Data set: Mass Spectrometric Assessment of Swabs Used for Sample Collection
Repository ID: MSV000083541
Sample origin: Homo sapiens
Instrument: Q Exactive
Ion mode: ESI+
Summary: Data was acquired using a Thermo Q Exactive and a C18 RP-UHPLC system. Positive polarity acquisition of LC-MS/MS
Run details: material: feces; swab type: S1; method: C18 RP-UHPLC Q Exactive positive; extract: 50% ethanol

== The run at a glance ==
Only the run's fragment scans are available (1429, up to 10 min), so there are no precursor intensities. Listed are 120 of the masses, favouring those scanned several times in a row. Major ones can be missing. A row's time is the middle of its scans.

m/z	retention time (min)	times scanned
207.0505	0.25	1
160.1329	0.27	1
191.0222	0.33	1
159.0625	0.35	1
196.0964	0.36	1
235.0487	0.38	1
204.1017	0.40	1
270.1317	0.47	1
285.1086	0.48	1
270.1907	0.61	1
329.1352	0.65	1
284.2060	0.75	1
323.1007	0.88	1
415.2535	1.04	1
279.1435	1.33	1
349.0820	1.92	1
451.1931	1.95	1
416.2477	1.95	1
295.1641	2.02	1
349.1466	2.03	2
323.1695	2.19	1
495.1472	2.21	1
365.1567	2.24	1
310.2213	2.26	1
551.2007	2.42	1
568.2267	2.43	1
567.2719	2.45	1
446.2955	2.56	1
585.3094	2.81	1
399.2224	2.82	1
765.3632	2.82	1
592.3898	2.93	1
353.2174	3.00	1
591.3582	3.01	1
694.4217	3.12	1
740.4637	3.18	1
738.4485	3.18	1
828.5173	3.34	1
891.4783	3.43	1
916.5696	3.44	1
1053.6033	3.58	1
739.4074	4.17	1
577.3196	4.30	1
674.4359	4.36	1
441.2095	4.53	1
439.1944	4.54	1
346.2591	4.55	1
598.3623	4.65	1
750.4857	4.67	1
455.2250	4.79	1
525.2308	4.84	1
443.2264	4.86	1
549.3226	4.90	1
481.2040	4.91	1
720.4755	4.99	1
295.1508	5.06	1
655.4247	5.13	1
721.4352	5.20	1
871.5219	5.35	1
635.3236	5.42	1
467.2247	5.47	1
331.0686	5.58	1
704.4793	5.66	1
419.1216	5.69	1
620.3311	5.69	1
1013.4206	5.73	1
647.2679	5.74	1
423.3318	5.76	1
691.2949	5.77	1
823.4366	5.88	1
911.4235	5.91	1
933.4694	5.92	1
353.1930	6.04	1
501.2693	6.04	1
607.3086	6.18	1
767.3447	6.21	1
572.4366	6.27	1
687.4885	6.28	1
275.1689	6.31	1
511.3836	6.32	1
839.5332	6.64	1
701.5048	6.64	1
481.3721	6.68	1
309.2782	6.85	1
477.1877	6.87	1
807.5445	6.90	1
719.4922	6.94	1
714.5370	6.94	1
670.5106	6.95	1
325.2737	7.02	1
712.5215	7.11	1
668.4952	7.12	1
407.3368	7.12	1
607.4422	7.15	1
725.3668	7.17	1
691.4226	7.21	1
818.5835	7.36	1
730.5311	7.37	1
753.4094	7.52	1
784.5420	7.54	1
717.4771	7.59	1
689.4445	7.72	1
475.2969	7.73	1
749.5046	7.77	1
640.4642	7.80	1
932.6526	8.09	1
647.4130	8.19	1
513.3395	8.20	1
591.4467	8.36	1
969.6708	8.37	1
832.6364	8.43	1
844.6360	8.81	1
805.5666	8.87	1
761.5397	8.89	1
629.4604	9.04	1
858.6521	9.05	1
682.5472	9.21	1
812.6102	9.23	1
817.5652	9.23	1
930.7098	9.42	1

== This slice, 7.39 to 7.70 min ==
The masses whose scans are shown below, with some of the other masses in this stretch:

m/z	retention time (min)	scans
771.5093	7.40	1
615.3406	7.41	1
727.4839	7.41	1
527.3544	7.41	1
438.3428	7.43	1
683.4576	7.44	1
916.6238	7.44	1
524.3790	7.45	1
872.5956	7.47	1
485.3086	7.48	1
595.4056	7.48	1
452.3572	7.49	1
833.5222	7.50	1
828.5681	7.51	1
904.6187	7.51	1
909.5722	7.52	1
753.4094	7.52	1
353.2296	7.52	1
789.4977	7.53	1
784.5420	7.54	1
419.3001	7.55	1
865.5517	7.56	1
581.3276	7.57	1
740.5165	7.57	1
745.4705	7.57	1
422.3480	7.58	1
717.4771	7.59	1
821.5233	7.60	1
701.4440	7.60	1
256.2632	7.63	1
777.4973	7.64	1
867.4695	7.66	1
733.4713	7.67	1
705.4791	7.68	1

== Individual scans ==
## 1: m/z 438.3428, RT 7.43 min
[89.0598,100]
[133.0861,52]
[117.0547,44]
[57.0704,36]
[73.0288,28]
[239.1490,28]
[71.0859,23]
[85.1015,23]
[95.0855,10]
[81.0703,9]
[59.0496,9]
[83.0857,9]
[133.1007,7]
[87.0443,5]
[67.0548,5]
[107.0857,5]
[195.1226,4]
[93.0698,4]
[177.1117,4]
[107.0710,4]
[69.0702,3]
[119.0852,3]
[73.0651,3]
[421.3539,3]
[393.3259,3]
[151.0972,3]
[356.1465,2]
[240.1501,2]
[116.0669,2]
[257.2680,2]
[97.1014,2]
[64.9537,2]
Likely formula C22H44O7 ([M+NH4]+, ion C22H48NO7+). (p = 0.82).
Peak assignments: 57.0704 C4H9+; 59.0496 C3H7O+; 67.0548 C5H7+; 71.0859 C5H11+; 73.0288 C3H5O2+; 81.0703 C6H9+; 83.0857 C6H11+; 85.1015 C6H13+; 87.0443 C4H7O2+; 89.0598 C4H9O2+; 93.0698 C7H9+; 95.0855 C7H11+; 107.0857 C8H11+; 117.0547 C5H9O3+; 195.1226 C8H19O5+; 239.1490 C10H23O6+

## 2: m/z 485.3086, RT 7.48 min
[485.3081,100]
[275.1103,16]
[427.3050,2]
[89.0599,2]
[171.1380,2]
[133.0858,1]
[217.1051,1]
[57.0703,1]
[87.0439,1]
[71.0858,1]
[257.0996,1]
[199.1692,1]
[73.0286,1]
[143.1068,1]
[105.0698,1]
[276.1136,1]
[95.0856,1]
Likely formula C24H46O8 ([M+Na]+, ion C24H46NaO8+). (p = 0.87).
Peak assignments: 57.0703 C4H9+; 71.0858 C5H11+; 87.0439 C4H7O2+; 89.0599 C4H9O2+; 171.1380 C10H19O2+; 217.1051 C8H18NaO5+; 257.0996 C10H18NaO6+; 275.1103 C10H20NaO7+; 485.3081 C24H46NaO8+ (precursor)
Candidates for C24H46O8 [M+Na]+, with the chance of each: CCCCCCCCCCCCCC(=O)OCCOCCOCCOCCOCC(=O)O (in silico), p=21%; something else, p=79%

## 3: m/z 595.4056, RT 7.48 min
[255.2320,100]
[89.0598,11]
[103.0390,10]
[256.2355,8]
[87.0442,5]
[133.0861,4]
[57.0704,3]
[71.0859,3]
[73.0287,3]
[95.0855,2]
Tentative composition C30H59O11+. Another ion of the same compound would help confirm this. (p = 0.75).
Peak assignments: 87.0442 C4H7O2+; 89.0598 C4H9O2+; 103.0390 C4H7O3+; 255.2320 C16H31O2+

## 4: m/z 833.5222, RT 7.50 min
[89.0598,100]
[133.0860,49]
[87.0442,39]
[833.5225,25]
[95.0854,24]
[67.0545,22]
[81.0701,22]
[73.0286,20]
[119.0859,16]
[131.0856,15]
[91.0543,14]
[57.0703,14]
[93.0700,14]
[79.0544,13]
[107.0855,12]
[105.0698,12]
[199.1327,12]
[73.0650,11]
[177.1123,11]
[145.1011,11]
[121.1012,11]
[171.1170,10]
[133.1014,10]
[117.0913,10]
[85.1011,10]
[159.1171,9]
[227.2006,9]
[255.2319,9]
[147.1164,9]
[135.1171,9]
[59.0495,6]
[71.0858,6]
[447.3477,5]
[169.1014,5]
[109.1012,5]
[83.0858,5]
Likely formula C41H78O15 ([M+Na]+, ion C41H78NaO15+). Another ion of the same compound would help confirm this. (p = 0.86).
Peak assignments: 57.0703 C4H9+; 59.0495 C3H7O+; 67.0545 C5H7+; 71.0858 C5H11+; 73.0286 C3H5O2+; 73.0650 C4H9O+; 79.0544 C6H7+; 81.0701 C6H9+; 83.0858 C6H11+; 85.1011 C6H13+; 87.0442 C4H7O2+; 89.0598 C4H9O2+; 91.0543 C7H7+; 93.0700 C7H9+; 95.0854 C7H11+; 105.0698 C8H9+; 107.0855 C8H11+; 109.1012 C8H13+; 117.0913 C6H13O2+; 119.0859 C9H11+; 121.1012 C9H13+; 131.0856 C10H11+; 135.1171 C10H15+; 145.1011 C11H13+; 147.1164 C11H15+; 159.1171 C12H15+; 169.1014 C13H13+; 171.1170 C13H15+; 199.1327 C11H19O3+; 227.2006 C14H27O2+; 255.2319 C16H31O2+; 447.3477 C28H47O4+; 833.5225 C41H78NaO15+ (precursor)

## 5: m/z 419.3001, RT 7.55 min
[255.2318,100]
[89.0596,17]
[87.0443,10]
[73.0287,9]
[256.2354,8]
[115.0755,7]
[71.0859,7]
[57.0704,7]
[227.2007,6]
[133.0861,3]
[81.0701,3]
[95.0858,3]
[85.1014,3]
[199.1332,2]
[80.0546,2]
Tentative composition C22H43O7+. This scan alone may not settle the call. (p = 0.73).
Peak assignments: 57.0704 C4H9+; 71.0859 C5H11+; 73.0287 C3H5O2+; 87.0443 C4H7O2+; 89.0596 C4H9O2+; 115.0755 C6H11O2+; 227.2007 C14H27O2+; 255.2318 C16H31O2+

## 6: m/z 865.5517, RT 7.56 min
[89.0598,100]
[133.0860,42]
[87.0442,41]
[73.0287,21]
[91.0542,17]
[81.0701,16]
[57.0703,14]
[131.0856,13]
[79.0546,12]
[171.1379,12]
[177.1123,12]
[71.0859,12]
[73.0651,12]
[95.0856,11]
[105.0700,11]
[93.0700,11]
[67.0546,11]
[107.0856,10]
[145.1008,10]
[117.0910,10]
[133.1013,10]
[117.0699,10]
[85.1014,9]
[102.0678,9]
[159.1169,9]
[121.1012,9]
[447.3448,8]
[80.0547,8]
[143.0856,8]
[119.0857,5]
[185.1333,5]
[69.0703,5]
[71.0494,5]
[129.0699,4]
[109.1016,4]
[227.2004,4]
Likely formula C42H82O16 ([M+Na]+, ion C42H82NaO16+). Another ion of the same compound would help confirm this. (p = 0.83).
Peak assignments: 57.0703 C4H9+; 67.0546 C5H7+; 69.0703 C5H9+; 71.0494 C4H7O+; 71.0859 C5H11+; 73.0287 C3H5O2+; 73.0651 C4H9O+; 79.0546 C6H7+; 81.0701 C6H9+; 85.1014 C6H13+; 87.0442 C4H7O2+; 89.0598 C4H9O2+; 91.0542 C7H7+; 93.0700 C7H9+; 95.0856 C7H11+; 105.0700 C8H9+; 107.0856 C8H11+; 109.1016 C8H13+; 117.0699 C9H9+; 117.0910 C6H13O2+; 119.0857 C9H11+; 121.1012 C9H13+; 129.0699 C10H9+; 131.0856 C10H11+; 143.0856 C11H11+; 145.1008 C11H13+; 159.1169 C12H15+; 171.1379 C10H19O2+; 185.1333 C14H17+; 447.3448 C26H48NaO4+

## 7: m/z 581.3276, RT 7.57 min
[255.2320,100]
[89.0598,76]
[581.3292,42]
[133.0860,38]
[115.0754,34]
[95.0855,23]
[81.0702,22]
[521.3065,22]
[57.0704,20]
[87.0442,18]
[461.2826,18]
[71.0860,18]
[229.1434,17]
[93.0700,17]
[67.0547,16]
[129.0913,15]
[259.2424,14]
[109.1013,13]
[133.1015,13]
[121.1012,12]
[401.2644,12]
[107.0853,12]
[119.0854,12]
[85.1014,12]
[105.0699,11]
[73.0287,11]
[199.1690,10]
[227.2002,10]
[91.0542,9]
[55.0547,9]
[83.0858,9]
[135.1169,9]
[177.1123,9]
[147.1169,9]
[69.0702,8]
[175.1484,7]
Mass differences fit C2H4O2 to 521.3065, C6H12O6 to 401.2644. Tentative formulas, best first: C26H49N2O12+, score 0.70. Under C26H49N2O12+: fragments: 521.3065 C24H45N2O10+, 401.2644 C20H37N2O6+, 259.2424 C19H31+, 255.2320 C16H31O2+, 229.1434 C12H21O4+, 227.2002 C14H27O2+, 199.1690 C12H23O2+, 175.1484 C13H19+, 147.1169 C11H15+, 135.1169 C10H15+, 129.0913 C7H13O2+, 121.1012 C9H13+, 119.0854 C9H11+, 115.0754 C6H11O2+, 109.1013 C8H13+, 107.0853 C8H11+, 105.0699 C8H9+, 95.0855 C7H11+, 93.0700 C7H9+, 91.0542 C7H7+, 89.0598 C4H9O2+, 87.0442 C4H7O2+, 85.1014 C6H13+, 83.0858 C6H11+, 81.0702 C6H9+, 73.0287 C3H5O2+, 71.0860 C5H11+, 69.0702 C5H9+, 67.0547 C5H7+, 57.0704 C4H9+, 55.0547 C4H7+.

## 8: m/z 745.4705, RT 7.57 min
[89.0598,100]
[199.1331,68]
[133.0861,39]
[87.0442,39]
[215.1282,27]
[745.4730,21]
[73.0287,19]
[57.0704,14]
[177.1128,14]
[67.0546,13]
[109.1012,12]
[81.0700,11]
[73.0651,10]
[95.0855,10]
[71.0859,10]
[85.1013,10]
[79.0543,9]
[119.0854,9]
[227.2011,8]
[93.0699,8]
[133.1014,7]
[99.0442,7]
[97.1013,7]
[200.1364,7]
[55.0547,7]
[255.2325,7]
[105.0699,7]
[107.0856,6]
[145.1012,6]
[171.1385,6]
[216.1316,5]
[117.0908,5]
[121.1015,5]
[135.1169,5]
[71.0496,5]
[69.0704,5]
Likely formula C37H70O13 ([M+Na]+, ion C37H70NaO13+). Another ion of the same compound would help confirm this. (p = 0.87).
Peak assignments: 55.0547 C4H7+; 57.0704 C4H9+; 67.0546 C5H7+; 69.0704 C5H9+; 71.0496 C4H7O+; 71.0859 C5H11+; 73.0287 C3H5O2+; 73.0651 C4H9O+; 79.0543 C6H7+; 81.0700 C6H9+; 85.1013 C6H13+; 87.0442 C4H7O2+; 89.0598 C4H9O2+; 93.0699 C7H9+; 95.0855 C7H11+; 97.1013 C7H13+; 99.0442 C5H7O2+; 105.0699 C8H9+; 107.0856 C8H11+; 109.1012 C8H13+; 117.0908 C6H13O2+; 119.0854 C9H11+; 121.1015 C9H13+; 135.1169 C10H15+; 145.1012 C11H13+; 171.1385 C10H19O2+; 199.1331 C11H19O3+; 215.1282 C11H19O4+; 227.2011 C14H27O2+; 255.2325 C16H31O2+; 745.4730 C37H70NaO13+ (precursor)

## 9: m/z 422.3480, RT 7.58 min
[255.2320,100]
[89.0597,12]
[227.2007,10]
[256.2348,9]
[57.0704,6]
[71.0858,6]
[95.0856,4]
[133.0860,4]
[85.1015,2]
Tentative composition C22H48NO6+. Some main peaks are unassigned, so the spectrum may be mixed.

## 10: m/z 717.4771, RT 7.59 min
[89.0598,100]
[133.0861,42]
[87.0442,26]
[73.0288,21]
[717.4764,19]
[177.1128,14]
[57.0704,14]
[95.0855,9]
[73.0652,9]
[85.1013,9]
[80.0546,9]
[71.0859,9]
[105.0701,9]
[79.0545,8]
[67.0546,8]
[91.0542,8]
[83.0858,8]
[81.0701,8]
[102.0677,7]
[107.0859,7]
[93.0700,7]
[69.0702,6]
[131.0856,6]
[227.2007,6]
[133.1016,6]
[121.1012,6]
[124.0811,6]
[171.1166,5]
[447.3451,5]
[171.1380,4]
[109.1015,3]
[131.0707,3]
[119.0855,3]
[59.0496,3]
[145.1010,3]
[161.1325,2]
Tentative formulas, best first: C38H69O12+, score 0.57. Top candidate: [M+H]+ of C38H68O12. Under C38H69O12+: assigned ions: 227.2007 C14H27O2+, 171.1166 C13H15+, 131.0856 C10H11+, 121.1012 C9H13+, 107.0859 C8H11+, 105.0701 C8H9+, 95.0855 C7H11+, 93.0700 C7H9+, 91.0542 C7H7+, 89.0598 C4H9O2+, 87.0442 C4H7O2+, 85.1013 C6H13+, 83.0858 C6H11+, 81.0701 C6H9+, 79.0545 C6H7+, 73.0652 C4H9O+, 73.0288 C3H5O2+, 71.0859 C5H11+, 69.0702 C5H9+, 67.0546 C5H7+, 57.0704 C4H9+.

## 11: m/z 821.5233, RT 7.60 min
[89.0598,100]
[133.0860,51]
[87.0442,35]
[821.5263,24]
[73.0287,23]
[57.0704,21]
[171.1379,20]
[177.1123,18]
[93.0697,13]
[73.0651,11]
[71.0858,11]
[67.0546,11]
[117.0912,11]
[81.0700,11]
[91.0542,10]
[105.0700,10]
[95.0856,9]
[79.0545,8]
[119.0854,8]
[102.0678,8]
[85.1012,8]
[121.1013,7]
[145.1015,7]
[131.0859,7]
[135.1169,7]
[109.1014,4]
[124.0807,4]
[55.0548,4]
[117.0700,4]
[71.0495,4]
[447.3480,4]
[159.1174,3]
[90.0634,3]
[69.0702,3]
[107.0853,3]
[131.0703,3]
[M+Na]+ of C40H78O15; a weak lead is CCCCCCCC(=O)OCCOCCOCCOCCOCCOCCOCCOCCOCCOCCOCCOCCOC(=O)CCCCCCC or something close to it. Another ion of the same compound would help confirm this. (p = 0.51).
Peak assignments: 57.0704 C4H9+; 67.0546 C5H7+; 71.0858 C5H11+; 73.0287 C3H5O2+; 73.0651 C4H9O+; 79.0545 C6H7+; 81.0700 C6H9+; 85.1012 C6H13+; 87.0442 C4H7O2+; 89.0598 C4H9O2+; 91.0542 C7H7+; 93.0697 C7H9+; 95.0856 C7H11+; 105.0700 C8H9+; 109.1014 C8H13+; 117.0912 C6H13O2+; 119.0854 C9H11+; 121.1013 C9H13+; 131.0859 C10H11+; 135.1169 C10H15+; 145.1015 C11H13+; 171.1379 C10H19O2+; 821.5263 C40H78NaO15+ (precursor)

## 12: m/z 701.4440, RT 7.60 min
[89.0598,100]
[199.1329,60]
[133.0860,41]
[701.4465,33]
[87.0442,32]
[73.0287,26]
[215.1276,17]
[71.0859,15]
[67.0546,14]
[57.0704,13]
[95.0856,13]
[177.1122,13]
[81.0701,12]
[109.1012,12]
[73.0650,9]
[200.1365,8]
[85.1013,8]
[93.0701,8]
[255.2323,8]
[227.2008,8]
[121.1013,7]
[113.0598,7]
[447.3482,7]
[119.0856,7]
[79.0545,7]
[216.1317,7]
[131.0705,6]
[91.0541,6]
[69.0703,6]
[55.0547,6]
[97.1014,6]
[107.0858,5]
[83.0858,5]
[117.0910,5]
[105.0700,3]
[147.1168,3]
Likely formula C35H66O12 ([M+Na]+, ion C35H66NaO12+). Another ion of the same compound would help confirm this. (p = 0.83).
Peak assignments: 55.0547 C4H7+; 57.0704 C4H9+; 67.0546 C5H7+; 69.0703 C5H9+; 71.0859 C5H11+; 73.0287 C3H5O2+; 73.0650 C4H9O+; 79.0545 C6H7+; 81.0701 C6H9+; 83.0858 C6H11+; 85.1013 C6H13+; 87.0442 C4H7O2+; 89.0598 C4H9O2+; 91.0541 C7H7+; 93.0701 C7H9+; 95.0856 C7H11+; 97.1014 C7H13+; 107.0858 C8H11+; 109.1012 C8H13+; 113.0598 C6H9O2+; 117.0910 C6H13O2+; 119.0856 C9H11+; 121.1013 C9H13+; 131.0705 C6H11O3+; 199.1329 C11H19O3+; 215.1276 C11H19O4+; 227.2008 C14H27O2+; 255.2323 C16H31O2+; 701.4465 C35H66NaO12+ (precursor)

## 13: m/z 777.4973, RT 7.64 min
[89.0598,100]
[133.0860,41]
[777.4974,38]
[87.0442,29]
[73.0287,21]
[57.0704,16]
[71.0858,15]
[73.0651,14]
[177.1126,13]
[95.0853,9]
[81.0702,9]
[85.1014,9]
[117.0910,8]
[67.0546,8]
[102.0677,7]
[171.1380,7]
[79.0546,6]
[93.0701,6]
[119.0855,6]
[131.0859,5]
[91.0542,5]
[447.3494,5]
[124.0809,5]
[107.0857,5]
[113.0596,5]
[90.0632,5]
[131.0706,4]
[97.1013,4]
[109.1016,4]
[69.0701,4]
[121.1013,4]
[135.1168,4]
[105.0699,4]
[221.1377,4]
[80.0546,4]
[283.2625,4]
[M+Na]+ of C38H74O14; a weak lead is CCCCCCCC(=O)OCCOCCOCCOCCOCCOCCOCCOCCOCCOCCOCCOC(=O)CCCCCCC or something close to it. Another ion of the same compound would help confirm this. (p = 0.51).
Peak assignments: 57.0704 C4H9+; 67.0546 C5H7+; 69.0701 C5H9+; 71.0858 C5H11+; 73.0287 C3H5O2+; 73.0651 C4H9O+; 79.0546 C6H7+; 81.0702 C6H9+; 85.1014 C6H13+; 87.0442 C4H7O2+; 89.0598 C4H9O2+; 91.0542 C7H7+; 93.0701 C7H9+; 95.0853 C7H11+; 97.1013 C7H13+; 105.0699 C8H9+; 107.0857 C8H11+; 109.1016 C8H13+; 113.0596 C6H9O2+; 117.0910 C6H13O2+; 119.0855 C9H11+; 121.1013 C9H13+; 131.0706 C6H11O3+; 131.0859 C10H11+; 135.1168 C10H15+; 171.1380 C10H19O2+; 221.1377 C10H21O5+; 777.4974 C38H74NaO14+ (precursor)

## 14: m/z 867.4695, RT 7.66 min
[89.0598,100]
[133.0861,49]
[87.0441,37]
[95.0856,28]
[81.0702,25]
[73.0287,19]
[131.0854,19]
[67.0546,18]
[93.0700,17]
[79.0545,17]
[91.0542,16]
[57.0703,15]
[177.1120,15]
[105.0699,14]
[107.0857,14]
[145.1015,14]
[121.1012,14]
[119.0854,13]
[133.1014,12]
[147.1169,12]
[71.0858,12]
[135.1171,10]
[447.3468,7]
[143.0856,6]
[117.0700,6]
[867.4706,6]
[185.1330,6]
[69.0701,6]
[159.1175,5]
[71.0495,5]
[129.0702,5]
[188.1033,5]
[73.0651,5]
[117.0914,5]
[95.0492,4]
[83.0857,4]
Low-mass fragments fit 159.1175 C12H15+, 147.1169 C11H15+, 145.1015 C11H13+, 143.0856 C11H11+, 135.1171 C10H15+, 131.0854 C10H11+, 121.1012 C9H13+, 119.0854 C9H11+, 117.0700 C9H9+, 107.0857 C8H11+, 105.0699 C8H9+, 95.0856 C7H11+, 93.0700 C7H9+, 91.0542 C7H7+, 89.0598 C4H9O2+, 87.0441 C4H7O2+, 81.0702 C6H9+, 79.0545 C6H7+, 73.0287 C3H5O2+, 71.0858 C5H11+, 71.0495 C4H7O+, 69.0701 C5H9+, 67.0546 C5H7+, 57.0703 C4H9+. Often a marker: 91.0542 (benzyl or tropylium), 89.0598 (polyethylene glycol unit); isomers are possible.

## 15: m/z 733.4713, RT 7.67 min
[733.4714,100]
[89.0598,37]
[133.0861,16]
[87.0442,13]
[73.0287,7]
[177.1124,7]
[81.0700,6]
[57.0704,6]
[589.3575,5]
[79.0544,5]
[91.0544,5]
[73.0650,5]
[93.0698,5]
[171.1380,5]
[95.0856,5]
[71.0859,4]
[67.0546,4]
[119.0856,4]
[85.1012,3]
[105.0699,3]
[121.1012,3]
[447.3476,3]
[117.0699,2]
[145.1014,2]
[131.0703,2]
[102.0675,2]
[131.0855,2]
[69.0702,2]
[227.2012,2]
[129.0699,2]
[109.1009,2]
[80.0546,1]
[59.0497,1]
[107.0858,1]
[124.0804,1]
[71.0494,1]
Tentative composition C36H70NaO13+. Another ion of the same compound would help confirm this. (p = 0.62).
Peak assignments: 57.0704 C4H9+; 67.0546 C5H7+; 69.0702 C5H9+; 71.0859 C5H11+; 73.0287 C3H5O2+; 73.0650 C4H9O+; 79.0544 C6H7+; 81.0700 C6H9+; 85.1012 C6H13+; 87.0442 C4H7O2+; 89.0598 C4H9O2+; 91.0544 C7H7+; 93.0698 C7H9+; 95.0856 C7H11+; 105.0699 C8H9+; 109.1009 C8H13+; 117.0699 C9H9+; 119.0856 C9H11+; 121.1012 C9H13+; 129.0699 C10H9+; 131.0703 C6H11O3+; 131.0855 C10H11+; 145.1014 C11H13+; 171.1380 C10H19O2+; 227.2012 C14H27O2+; 589.3575 C28H54NaO11+; 733.4714 C36H70NaO13+ (precursor)

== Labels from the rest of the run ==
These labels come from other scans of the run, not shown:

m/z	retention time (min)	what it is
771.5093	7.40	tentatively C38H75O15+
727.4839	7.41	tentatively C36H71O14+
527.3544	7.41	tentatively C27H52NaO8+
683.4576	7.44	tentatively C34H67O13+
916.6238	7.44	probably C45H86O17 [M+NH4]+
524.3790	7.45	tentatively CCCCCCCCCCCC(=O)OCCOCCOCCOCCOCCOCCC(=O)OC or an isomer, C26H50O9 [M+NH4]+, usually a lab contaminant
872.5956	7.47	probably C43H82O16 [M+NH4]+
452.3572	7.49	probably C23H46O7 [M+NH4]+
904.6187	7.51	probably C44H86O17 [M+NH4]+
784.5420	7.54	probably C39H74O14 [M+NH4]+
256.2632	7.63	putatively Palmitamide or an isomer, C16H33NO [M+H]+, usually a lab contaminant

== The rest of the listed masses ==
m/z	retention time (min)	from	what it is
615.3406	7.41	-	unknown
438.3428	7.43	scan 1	probably C22H44O7 [M+NH4]+
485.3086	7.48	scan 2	probably C24H46O8 [M+Na]+
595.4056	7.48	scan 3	tentatively C30H59O11+
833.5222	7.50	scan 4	probably C41H78O15 [M+Na]+, in a PEG-type series, so probably a contaminant
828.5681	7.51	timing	probably [M+NH4]+ of the molecule that gives 833.5222 (C41H78O15), in a PEG-type series, so probably a contaminant
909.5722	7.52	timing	probably [M+Na]+ of the molecule that gives 904.6187 (C44H86O17)
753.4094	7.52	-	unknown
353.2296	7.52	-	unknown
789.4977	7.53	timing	probably [M+Na]+ of the molecule that gives 784.5420 (C39H74O14)
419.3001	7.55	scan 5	tentatively C22H43O7+
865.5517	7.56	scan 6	probably C42H82O16 [M+Na]+, in a PEG-type series, so probably a contaminant
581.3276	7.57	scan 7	unknown
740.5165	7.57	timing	probably [M+NH4]+ of the molecule that gives 745.4705 (C37H70O13), in a PEG-type series, so probably a contaminant
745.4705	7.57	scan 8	probably C37H70O13 [M+Na]+, in a PEG-type series, so probably a contaminant
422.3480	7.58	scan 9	tentatively C22H48NO6+ (the spectrum may be mixed)
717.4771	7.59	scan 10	unknown
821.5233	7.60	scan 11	tentatively CCCCCCCC(=O)OCCOCCOCCOCCOCCOCCOCCOCCOCCOCCOCCOCCOC(=O)CCCCCCC or an isomer, C40H78O15 [M+Na]+, usually a lab contaminant
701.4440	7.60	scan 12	probably C35H66O12 [M+Na]+, in a PEG-type series, so probably a contaminant
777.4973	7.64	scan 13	tentatively CCCCCCCC(=O)OCCOCCOCCOCCOCCOCCOCCOCCOCCOCCOCCOC(=O)CCCCCCC or an isomer, C38H74O14 [M+Na]+, usually a lab contaminant
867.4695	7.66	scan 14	unknown
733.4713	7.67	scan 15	tentatively C36H70NaO13+, in a PEG-type series, so probably a contaminant
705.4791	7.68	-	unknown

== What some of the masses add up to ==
- At 7.50 min, 2 masses probably come from one molecule, C41H78O15, in a PEG-type series, so probably a contaminant: 833.5222 [M+Na]+ and 828.5681 [M+NH4]+.
- At 7.51 min, 2 masses probably come from one molecule, C44H86O17: 904.6187 [M+NH4]+ and 909.5722 [M+Na]+.
- At 7.54 min, 2 masses probably come from one molecule, C39H74O14: 784.5420 [M+NH4]+ and 789.4977 [M+Na]+.
- At 7.57 min, 2 masses probably come from one molecule, C37H70O13, in a PEG-type series, so probably a contaminant: 745.4705 [M+Na]+ and 740.5165 [M+NH4]+.